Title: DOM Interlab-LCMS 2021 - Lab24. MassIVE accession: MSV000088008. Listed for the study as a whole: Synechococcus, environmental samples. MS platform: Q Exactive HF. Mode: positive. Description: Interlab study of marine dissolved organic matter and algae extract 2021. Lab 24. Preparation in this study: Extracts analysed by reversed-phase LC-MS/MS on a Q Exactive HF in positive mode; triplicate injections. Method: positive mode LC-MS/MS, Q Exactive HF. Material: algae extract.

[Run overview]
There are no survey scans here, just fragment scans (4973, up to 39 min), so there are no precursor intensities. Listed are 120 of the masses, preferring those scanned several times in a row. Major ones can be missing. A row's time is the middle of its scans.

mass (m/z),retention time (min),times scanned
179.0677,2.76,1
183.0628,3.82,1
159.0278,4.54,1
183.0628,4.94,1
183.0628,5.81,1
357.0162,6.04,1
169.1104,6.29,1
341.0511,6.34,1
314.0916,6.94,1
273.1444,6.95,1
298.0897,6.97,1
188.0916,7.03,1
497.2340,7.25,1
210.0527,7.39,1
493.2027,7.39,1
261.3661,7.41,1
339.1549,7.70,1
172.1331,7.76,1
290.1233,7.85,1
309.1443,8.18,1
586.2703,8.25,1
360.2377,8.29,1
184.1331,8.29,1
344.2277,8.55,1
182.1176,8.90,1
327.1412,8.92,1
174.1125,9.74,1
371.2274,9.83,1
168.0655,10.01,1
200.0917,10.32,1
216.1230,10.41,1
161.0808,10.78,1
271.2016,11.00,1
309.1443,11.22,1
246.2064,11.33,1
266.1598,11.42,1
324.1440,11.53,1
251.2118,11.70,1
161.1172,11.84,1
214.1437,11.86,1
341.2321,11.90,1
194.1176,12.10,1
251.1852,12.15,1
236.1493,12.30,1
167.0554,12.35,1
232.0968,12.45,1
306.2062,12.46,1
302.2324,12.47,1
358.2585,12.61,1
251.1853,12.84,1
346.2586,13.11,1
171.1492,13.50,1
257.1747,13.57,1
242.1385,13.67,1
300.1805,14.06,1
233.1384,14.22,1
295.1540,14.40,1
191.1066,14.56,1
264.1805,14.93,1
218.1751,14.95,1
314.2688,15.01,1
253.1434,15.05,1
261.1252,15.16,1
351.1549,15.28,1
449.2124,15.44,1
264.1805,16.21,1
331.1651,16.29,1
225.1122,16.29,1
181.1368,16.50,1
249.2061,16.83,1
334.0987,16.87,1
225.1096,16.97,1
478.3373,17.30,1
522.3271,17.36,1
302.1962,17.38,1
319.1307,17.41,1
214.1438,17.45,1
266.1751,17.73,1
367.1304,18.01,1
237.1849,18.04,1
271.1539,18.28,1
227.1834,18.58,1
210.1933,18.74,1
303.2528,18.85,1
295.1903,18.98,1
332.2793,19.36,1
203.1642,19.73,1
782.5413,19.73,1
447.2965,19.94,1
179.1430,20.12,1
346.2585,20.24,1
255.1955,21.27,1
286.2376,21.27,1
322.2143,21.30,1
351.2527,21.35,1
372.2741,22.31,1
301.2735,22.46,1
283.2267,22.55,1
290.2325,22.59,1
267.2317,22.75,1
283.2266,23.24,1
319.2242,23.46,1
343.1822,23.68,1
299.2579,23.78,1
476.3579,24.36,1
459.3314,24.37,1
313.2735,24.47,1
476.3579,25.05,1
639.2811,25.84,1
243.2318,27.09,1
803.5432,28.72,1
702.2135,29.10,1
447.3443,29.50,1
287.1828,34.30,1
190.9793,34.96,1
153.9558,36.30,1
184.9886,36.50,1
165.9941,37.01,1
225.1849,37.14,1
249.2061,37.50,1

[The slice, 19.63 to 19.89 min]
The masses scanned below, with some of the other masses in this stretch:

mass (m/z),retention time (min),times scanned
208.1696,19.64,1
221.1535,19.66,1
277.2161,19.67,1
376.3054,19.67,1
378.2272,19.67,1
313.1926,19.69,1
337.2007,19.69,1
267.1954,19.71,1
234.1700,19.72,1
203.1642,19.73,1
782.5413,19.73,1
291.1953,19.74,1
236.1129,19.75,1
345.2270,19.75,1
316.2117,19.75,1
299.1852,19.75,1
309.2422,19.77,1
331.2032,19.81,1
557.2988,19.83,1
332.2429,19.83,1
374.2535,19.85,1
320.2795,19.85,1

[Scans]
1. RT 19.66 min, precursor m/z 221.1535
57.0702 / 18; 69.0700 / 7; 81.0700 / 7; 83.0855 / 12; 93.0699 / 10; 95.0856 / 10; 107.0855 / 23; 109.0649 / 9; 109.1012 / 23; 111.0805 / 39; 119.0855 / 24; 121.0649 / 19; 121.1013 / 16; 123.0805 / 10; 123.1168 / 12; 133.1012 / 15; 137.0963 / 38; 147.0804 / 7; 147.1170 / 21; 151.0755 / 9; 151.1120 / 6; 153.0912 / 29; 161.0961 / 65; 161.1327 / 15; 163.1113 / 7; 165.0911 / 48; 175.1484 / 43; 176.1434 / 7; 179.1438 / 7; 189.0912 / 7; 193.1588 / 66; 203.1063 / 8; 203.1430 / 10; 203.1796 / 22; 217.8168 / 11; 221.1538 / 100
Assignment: Ion formula C14H21O2+; adduct and structure open. (p = 1.00).
Assigned peaks:
- 57.0702 = C4H9+
- 69.0700 = C5H9+
- 81.0700 = C6H9+
- 83.0855 = C6H11+
- 93.0699 = C7H9+
- 95.0856 = C7H11+
- 107.0855 = C8H11+
- 109.0649 = C7H9O+
- 109.1012 = C8H13+
- 111.0805 = C7H11O+
- 119.0855 = C9H11+
- 121.0649 = C8H9O+
- 123.0805 = C8H11O+ (C6H10O lost)
- 123.1168 = C9H15+ (C5H6O2 lost)
- 133.1012 = C10H13+ (C4H8O2 lost)
- 137.0963 = C9H13O+ (C5H8O lost)
- 147.0804 = C10H11O+ (C4H10O lost)
- 147.1170 = C11H15+ (C3H6O2 lost)
- 151.0755 = C9H11O2+ (C5H10 lost)
- 151.1120 = C10H15O+ (C4H6O lost)
- 153.0912 = C9H13O2+ (C5H8 lost)
- 161.0961 = C11H13O+ (C3H8O lost)
- 161.1327 = C12H17+ (C2H4O2 lost)
- 163.1113 = C11H15O+ (C3H6O lost)
- 165.0911 = C10H13O2+ (C4H8 lost)
- 175.1484 = C13H19+ (CH2O2 lost)
- 179.1438 = C12H19O+ (C2H2O lost)
- 193.1588 = C13H21O+ (CO lost)
- 203.1430 = C14H19O+ (H2O lost)
- 221.1538 = C14H21O2+ (precursor)

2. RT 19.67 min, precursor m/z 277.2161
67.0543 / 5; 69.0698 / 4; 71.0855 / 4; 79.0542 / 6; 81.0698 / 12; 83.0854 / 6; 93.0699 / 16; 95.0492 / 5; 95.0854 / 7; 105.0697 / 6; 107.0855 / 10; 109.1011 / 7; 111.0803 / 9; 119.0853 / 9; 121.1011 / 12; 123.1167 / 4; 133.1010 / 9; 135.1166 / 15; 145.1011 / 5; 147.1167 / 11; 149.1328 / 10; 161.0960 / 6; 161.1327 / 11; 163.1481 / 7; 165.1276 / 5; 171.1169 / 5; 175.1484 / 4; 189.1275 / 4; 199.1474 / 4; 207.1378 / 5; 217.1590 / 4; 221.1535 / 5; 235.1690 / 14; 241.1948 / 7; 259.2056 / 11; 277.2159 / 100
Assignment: Ion formula C18H29O2+; adduct and structure open. (p = 1.00).
Assigned peaks:
- 67.0543 = C5H7+
- 69.0698 = C5H9+
- 71.0855 = C5H11+
- 79.0542 = C6H7+
- 81.0698 = C6H9+
- 83.0854 = C6H11+
- 93.0699 = C7H9+
- 95.0492 = C6H7O+
- 95.0854 = C7H11+
- 105.0697 = C8H9+
- 107.0855 = C8H11+
- 109.1011 = C8H13+
- 111.0803 = C7H11O+
- 119.0853 = C9H11+
- 123.1167 = C9H15+
- 133.1010 = C10H13+
- 135.1166 = C10H15+
- 145.1011 = C11H13+
- 147.1167 = C11H15+
- 149.1328 = C11H17+
- 161.0960 = C11H13O+
- 161.1327 = C12H17+
- 163.1481 = C12H19+
- 165.1276 = C11H17O+
- 175.1484 = C13H19+
- 189.1275 = C13H17O+ (C5H12O lost)
- 199.1474 = C15H19+
- 207.1378 = C13H19O2+ (C5H10 lost)
- 217.1590 = C15H21O+ (C3H8O lost)
- 221.1535 = C14H21O2+ (C4H8 lost)
- 235.1690 = C15H23O2+ (C3H6 lost)
- 241.1948 = C18H25+ (2 H2O lost)
- 259.2056 = C18H27O+ (H2O lost)
- 277.2159 = C18H29O2+ (precursor)

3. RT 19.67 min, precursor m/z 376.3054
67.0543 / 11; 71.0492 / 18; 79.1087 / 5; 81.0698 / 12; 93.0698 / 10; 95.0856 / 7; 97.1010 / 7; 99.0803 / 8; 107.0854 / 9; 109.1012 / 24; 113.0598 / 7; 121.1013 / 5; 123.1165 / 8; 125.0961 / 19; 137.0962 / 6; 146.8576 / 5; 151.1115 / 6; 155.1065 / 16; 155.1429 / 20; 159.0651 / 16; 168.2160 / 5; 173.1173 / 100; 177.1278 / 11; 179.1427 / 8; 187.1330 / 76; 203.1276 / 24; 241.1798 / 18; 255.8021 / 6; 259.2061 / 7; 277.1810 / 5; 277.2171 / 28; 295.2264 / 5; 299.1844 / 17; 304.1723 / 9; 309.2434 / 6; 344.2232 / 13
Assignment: Ion C20H42NO5+, likely [M+NH4]+ of C20H38O5; structure open. (p = 0.91).
Assigned peaks:
- 67.0543 = C5H7+
- 71.0492 = C4H7O+
- 81.0698 = C6H9+
- 93.0698 = C7H9+
- 95.0856 = C7H11+
- 97.1010 = C7H13+
- 99.0803 = C6H11O+
- 107.0854 = C8H11+
- 109.1012 = C8H13+
- 113.0598 = C6H9O2+
- 123.1165 = C9H15+
- 125.0961 = C8H13O+
- 137.0962 = C9H13O+
- 151.1115 = C10H15O+
- 155.1065 = C9H15O2+
- 155.1429 = C10H19O+
- 159.0651 = C7H11O4+
- 173.1173 = C9H17O3+
- 177.1278 = C12H17O+
- 179.1427 = C12H19O+
- 187.1330 = C10H19O3+
- 203.1276 = C10H19O4+
- 259.2061 = C18H27O+
- 277.2171 = C18H29O2+
- 295.2264 = C18H31O3+
- 309.2434 = C19H33O3+

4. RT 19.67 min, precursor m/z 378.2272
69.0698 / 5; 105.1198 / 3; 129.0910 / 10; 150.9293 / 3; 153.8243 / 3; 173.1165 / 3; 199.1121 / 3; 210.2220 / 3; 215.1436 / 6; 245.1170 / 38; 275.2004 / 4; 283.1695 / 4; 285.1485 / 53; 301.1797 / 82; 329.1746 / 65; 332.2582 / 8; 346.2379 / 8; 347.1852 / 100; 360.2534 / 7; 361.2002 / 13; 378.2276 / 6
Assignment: Ion formula C21H32NO5+; adduct and structure open. (p = 0.99).
Assigned peaks:
- 69.0698 = C5H9+
- 129.0910 = C7H13O2+
- 215.1436 = C15H19O+
- 245.1170 = C15H17O3+
- 275.2004 = C18H27O2+
- 283.1695 = C19H23O2+
- 285.1485 = C18H21O3+
- 301.1797 = C19H25O3+ (C2H7NO2 lost)
- 329.1746 = C20H25O4+
- 347.1852 = C20H27O5+ (CH5N lost)
- 361.2002 = C21H29O5+ (NH3 lost)
- 378.2276 = C21H32NO5+ (precursor)

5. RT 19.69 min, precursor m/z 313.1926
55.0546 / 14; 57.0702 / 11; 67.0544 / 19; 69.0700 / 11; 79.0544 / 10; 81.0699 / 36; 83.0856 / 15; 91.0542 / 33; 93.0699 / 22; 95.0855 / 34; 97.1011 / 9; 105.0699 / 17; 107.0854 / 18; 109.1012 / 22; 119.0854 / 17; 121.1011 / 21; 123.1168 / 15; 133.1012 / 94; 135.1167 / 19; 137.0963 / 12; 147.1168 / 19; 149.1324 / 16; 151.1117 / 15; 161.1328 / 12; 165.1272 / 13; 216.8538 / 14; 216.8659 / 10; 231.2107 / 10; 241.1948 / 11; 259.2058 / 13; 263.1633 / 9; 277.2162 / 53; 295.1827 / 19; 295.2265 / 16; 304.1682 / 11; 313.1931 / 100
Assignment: Losses from the precursor: H2O to 295.1827, HCl to 277.2162. Small ions: 165.1272 C11H17O+, 161.1328 C12H17+, 151.1117 C10H15O+, 149.1324 C11H17+, 147.1168 C11H15+, 137.0963 C9H13O+, 135.1167 C10H15+, 133.1012 C10H13+, 123.1168 C9H15+, 119.0854 C9H11+, 109.1012 C8H13+, 107.0854 C8H11+, 105.0699 C8H9+, 97.1011 C7H13+, 95.0855 C7H11+, 93.0699 C7H9+, 91.0542 C7H7+, 83.0856 C6H11+, 81.0699 C6H9+, 79.0544 C6H7+, 69.0700 C5H9+, 67.0544 C5H7+, 57.0702 C4H9+, 55.0546 C4H7+. Often a marker: 91.0542 (benzyl or tropylium); isomers are possible.

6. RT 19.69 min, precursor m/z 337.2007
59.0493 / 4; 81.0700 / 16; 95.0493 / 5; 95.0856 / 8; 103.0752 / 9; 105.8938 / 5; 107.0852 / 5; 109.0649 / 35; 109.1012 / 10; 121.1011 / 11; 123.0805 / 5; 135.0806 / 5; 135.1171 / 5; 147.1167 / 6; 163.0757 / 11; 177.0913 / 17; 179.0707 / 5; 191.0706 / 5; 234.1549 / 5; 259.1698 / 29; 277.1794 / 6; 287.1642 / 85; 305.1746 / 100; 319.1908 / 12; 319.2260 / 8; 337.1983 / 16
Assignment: Ion formula C19H29O5+; adduct and structure open. (p = 0.99).
Assigned peaks:
- 81.0700 = C6H9+
- 95.0493 = C6H7O+
- 95.0856 = C7H11+
- 103.0752 = C5H11O2+
- 107.0852 = C8H11+
- 109.0649 = C7H9O+
- 109.1012 = C8H13+
- 123.0805 = C8H11O+
- 135.0806 = C9H11O+
- 135.1171 = C10H15+
- 147.1167 = C11H15+
- 163.0757 = C10H11O2+
- 177.0913 = C11H13O2+
- 179.0707 = C10H11O3+
- 191.0706 = C11H11O3+
- 259.1698 = C17H23O2+ (C2H6O3 lost)
- 277.1794 = C17H25O3+ (C2H4O2 lost)
- 287.1642 = C18H23O3+
- 305.1746 = C18H25O4+ (CH4O lost)
- 319.1908 = C19H27O4+ (H2O lost)
- 337.1983 = C19H29O5+ (precursor)

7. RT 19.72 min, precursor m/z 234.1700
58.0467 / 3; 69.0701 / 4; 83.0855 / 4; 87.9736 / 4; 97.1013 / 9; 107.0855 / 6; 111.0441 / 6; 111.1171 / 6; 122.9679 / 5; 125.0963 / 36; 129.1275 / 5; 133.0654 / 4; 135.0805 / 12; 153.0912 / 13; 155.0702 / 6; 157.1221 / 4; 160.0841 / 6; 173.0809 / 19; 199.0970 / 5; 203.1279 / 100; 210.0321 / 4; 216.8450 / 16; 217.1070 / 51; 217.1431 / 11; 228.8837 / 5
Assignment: Ion C11H24NO4+, likely [M+NH4]+ of C11H20O4; structure open. (p = 0.97).
Candidates for C11H20O4 [M+NH4]+, with the chance of each:
- Dimethyl azelate, COC(=O)CCCCCCCC(=O)OC 6%
- dimethyl 2-hexylpropanedioate, CCCCCCC(C(=O)OC)C(=O)OC 5%
- dimethyl 2-(4-methylpentyl)propanedioate, COC(=O)C(CCCC(C)C)C(=O)OC 4%
- 10-Methoxy-10-oxodecanoic acid, COC(=O)CCCCCCCCC(=O)O 3%
- not listed 82%
Assigned peaks:
- 97.1013 = C7H13+
- 107.0855 = C8H11+
- 111.0441 = C6H7O2+
- 111.1171 = C8H15+
- 125.0963 = C8H13O+
- 129.1275 = C8H17O+
- 135.0805 = C9H11O+
- 153.0912 = C9H13O2+
- 157.1221 = C9H17O2+ (C2H7NO2 lost)
- 203.1279 = C10H19O4+ (CH5N lost)
- 217.1431 = C11H21O4+ (NH3 lost)

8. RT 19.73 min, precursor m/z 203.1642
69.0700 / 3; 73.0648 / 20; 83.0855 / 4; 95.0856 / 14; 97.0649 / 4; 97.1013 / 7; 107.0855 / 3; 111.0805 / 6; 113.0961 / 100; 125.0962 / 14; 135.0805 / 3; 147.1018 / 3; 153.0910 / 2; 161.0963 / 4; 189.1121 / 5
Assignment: Ion C11H23O3+, likely [M+H]+ of C11H22O3; structure open. (p = 0.98).
Assigned peaks:
- 73.0648 = C4H9O+
- 95.0856 = C7H11+
- 97.1013 = C7H13+
- 111.0805 = C7H11O+
- 113.0961 = C7H13O+ (C4H10O2 lost)
- 125.0962 = C8H13O+

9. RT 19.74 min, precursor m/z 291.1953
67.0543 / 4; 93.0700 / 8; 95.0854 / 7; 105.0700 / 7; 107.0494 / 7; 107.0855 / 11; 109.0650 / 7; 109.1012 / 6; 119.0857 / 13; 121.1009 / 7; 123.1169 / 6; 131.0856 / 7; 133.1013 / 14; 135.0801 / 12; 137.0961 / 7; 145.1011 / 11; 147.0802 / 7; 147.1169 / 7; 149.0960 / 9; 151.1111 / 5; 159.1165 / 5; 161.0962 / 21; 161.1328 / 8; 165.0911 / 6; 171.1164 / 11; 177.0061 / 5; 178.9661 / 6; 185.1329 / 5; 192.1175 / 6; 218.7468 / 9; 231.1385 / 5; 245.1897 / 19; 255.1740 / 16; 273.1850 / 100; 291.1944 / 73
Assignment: Ion formula C18H27O3+; adduct and structure open. (p = 1.00).
Assigned peaks:
- 67.0543 = C5H7+
- 93.0700 = C7H9+
- 95.0854 = C7H11+
- 105.0700 = C8H9+
- 107.0494 = C7H7O+
- 107.0855 = C8H11+
- 109.0650 = C7H9O+
- 109.1012 = C8H13+
- 119.0857 = C9H11+
- 123.1169 = C9H15+
- 131.0856 = C10H11+
- 133.1013 = C10H13+
- 135.0801 = C9H11O+
- 137.0961 = C9H13O+
- 145.1011 = C11H13+
- 147.0802 = C10H11O+
- 147.1169 = C11H15+
- 149.0960 = C10H13O+
- 151.1111 = C10H15O+
- 159.1165 = C12H15+
- 161.0962 = C11H13O+
- 161.1328 = C12H17+
- 165.0911 = C10H13O2+
- 171.1164 = C13H15+
- 185.1329 = C14H17+
- 231.1385 = C15H19O2+ (C3H8O lost)
- 245.1897 = C17H25O+ (CH2O2 lost)
- 255.1740 = C18H23O+ (2 H2O lost)
- 273.1850 = C18H25O2+ (H2O lost)
- 291.1944 = C18H27O3+ (precursor)

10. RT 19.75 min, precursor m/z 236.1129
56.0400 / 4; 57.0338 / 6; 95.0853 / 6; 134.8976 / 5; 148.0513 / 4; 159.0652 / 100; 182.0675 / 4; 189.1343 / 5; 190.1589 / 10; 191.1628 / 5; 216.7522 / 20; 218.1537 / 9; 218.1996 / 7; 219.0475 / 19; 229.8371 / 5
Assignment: [M+NH4]+ of C9H14O6; a weak lead is triacetin, CC(=O)OCC(COC(C)=O)OC(C)=O or something close to it. (p = 0.63).
Candidates for C9H14O6 [M+NH4]+, with the chance of each:
- triacetin, CC(=O)OCC(COC(C)=O)OC(C)=O 43%
- not listed 57%
Assigned peaks:
- 57.0338 = C3H5O+
- 95.0853 = C7H11+
- 159.0652 = C7H11O4+ (C2H7NO2 lost)

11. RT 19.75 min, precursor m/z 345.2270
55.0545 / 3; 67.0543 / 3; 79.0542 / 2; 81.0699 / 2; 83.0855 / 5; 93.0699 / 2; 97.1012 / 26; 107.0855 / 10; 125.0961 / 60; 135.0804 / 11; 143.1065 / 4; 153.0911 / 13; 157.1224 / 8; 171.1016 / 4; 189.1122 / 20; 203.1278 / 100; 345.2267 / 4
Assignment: Ion C18H33O6+, likely [M+H]+ of C18H32O6; structure open. (p = 0.98).
Assigned peaks:
- 83.0855 = C6H11+
- 97.1012 = C7H13+
- 107.0855 = C8H11+
- 125.0961 = C8H13O+
- 135.0804 = C9H11O+
- 153.0911 = C9H13O2+
- 157.1224 = C9H17O2+
- 171.1016 = C9H15O3+
- 189.1122 = C9H17O4+
- 203.1278 = C10H19O4+
- 345.2267 = C18H33O6+ (precursor)

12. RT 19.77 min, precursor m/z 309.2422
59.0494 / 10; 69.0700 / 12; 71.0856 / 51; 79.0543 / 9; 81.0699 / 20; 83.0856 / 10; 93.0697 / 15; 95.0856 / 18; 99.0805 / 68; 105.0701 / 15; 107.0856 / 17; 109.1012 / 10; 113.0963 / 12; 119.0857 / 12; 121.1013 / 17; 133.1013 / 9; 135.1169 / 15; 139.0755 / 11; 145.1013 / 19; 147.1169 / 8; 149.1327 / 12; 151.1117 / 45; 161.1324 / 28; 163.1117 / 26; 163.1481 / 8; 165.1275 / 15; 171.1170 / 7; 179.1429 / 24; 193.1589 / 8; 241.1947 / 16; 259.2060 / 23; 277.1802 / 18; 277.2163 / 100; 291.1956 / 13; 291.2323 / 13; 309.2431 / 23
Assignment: Ion formula C19H33O3+; adduct and structure open. (p = 1.00).
Assigned peaks:
- 59.0494 = C3H7O+
- 69.0700 = C5H9+
- 71.0856 = C5H11+
- 79.0543 = C6H7+
- 81.0699 = C6H9+
- 83.0856 = C6H11+
- 93.0697 = C7H9+
- 95.0856 = C7H11+
- 99.0805 = C6H11O+
- 105.0701 = C8H9+
- 107.0856 = C8H11+
- 109.1012 = C8H13+
- 113.0963 = C7H13O+
- 119.0857 = C9H11+
- 133.1013 = C10H13+
- 135.1169 = C10H15+
- 139.0755 = C8H11O2+
- 145.1013 = C11H13+
- 147.1169 = C11H15+
- 149.1327 = C11H17+
- 151.1117 = C10H15O+
- 161.1324 = C12H17+
- 163.1117 = C11H15O+
- 163.1481 = C12H19+
- 165.1275 = C11H17O+
- 179.1429 = C12H19O+
- 193.1589 = C13H21O+
- 241.1947 = C18H25+
- 259.2060 = C18H27O+
- 277.2163 = C18H29O2+ (CH4O lost)
- 291.2323 = C19H31O2+ (H2O lost)
- 309.2431 = C19H33O3+ (precursor)

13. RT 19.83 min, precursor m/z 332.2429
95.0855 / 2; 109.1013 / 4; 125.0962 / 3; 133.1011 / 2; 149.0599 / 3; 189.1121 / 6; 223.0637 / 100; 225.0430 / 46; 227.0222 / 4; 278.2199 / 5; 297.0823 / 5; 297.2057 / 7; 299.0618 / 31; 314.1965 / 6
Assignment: Likely siloxane background ion. (p = 0.95)

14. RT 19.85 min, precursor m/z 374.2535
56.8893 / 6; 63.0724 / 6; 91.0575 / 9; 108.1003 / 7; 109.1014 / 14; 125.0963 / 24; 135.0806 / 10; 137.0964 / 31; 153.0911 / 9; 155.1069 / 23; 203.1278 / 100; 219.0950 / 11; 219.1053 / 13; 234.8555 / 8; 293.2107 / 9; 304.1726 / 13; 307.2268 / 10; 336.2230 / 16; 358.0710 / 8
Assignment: Ion C19H36NO6+, likely [M+NH4]+ of C19H32O6; structure open. (p = 0.73).
Assigned peaks:
- 109.1014 = C8H13+
- 125.0963 = C8H13O+
- 135.0806 = C9H11O+
- 137.0964 = C9H13O+
- 153.0911 = C9H13O2+
- 155.1069 = C9H15O2+
- 203.1278 = C10H19O4+
- 293.2107 = C18H29O3+

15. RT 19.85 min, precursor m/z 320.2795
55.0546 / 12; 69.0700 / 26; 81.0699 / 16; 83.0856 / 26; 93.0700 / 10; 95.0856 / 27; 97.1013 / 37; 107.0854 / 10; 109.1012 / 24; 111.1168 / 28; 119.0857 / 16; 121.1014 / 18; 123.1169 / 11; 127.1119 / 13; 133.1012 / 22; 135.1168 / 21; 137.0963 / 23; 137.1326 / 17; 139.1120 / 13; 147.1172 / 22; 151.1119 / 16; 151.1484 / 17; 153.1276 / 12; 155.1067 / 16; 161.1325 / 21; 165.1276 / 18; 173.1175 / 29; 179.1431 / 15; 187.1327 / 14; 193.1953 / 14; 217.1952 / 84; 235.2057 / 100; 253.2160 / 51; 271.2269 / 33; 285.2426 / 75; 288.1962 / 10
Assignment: Ion C17H38NO4+, likely [M+NH4]+ of C17H34O4; structure open. (p = 0.98).
Assigned peaks:
- 55.0546 = C4H7+
- 69.0700 = C5H9+
- 81.0699 = C6H9+
- 83.0856 = C6H11+
- 93.0700 = C7H9+
- 95.0856 = C7H11+
- 97.1013 = C7H13+
- 107.0854 = C8H11+
- 109.1012 = C8H13+
- 111.1168 = C8H15+
- 119.0857 = C9H11+
- 123.1169 = C9H15+
- 127.1119 = C8H15O+
- 133.1012 = C10H13+
- 135.1168 = C10H15+
- 137.0963 = C9H13O+
- 137.1326 = C10H17+
- 139.1120 = C9H15O+
- 147.1172 = C11H15+
- 151.1119 = C10H15O+
- 151.1484 = C11H19+
- 153.1276 = C10H17O+
- 155.1067 = C9H15O2+
- 161.1325 = C12H17+
- 165.1276 = C11H17O+
- 173.1175 = C9H17O3+
- 193.1953 = C14H25+
- 217.1952 = C16H25+
- 235.2057 = C16H27O+
- 253.2160 = C16H29O2+
- 271.2269 = C16H31O3+
- 285.2426 = C17H33O3+ (H2O + NH3 lost)

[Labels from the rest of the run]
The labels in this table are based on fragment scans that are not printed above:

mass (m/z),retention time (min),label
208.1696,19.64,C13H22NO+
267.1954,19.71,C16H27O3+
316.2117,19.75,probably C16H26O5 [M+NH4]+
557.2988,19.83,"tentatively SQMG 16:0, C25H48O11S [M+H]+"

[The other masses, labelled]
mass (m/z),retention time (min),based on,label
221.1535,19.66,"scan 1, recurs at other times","C14H21O2+ (perhaps background, or a peak's tail)"
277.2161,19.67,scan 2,C18H29O2+
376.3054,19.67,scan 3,probably C20H38O5 [M+NH4]+
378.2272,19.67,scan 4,C21H32NO5+
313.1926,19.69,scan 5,unknown
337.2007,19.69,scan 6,C19H29O5+
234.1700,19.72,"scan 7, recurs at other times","probably C11H20O4 [M+NH4]+ (perhaps background, or a peak's tail)"
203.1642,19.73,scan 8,probably C11H22O3 [M+H]+
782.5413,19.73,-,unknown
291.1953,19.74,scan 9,C18H27O3+
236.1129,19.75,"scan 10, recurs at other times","tentatively triacetin or an isomer, C9H14O6 [M+NH4]+ (perhaps background, or a peak's tail)"
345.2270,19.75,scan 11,probably C18H32O6 [M+H]+
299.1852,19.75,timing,probably [M+H]+ of the molecule that gives 316.2117 (C16H26O5)
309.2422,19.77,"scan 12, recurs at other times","C19H33O3+ (perhaps background, or a peak's tail)"
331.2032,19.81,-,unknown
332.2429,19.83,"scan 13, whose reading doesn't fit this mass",unknown
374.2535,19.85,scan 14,probably C19H32O6 [M+NH4]+
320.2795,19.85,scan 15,probably C17H34O4 [M+NH4]+

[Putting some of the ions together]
- At 19.75 min, 2 masses probably come from one molecule, C16H26O5: 316.2117 [M+NH4]+ and 299.1852 [M+H]+.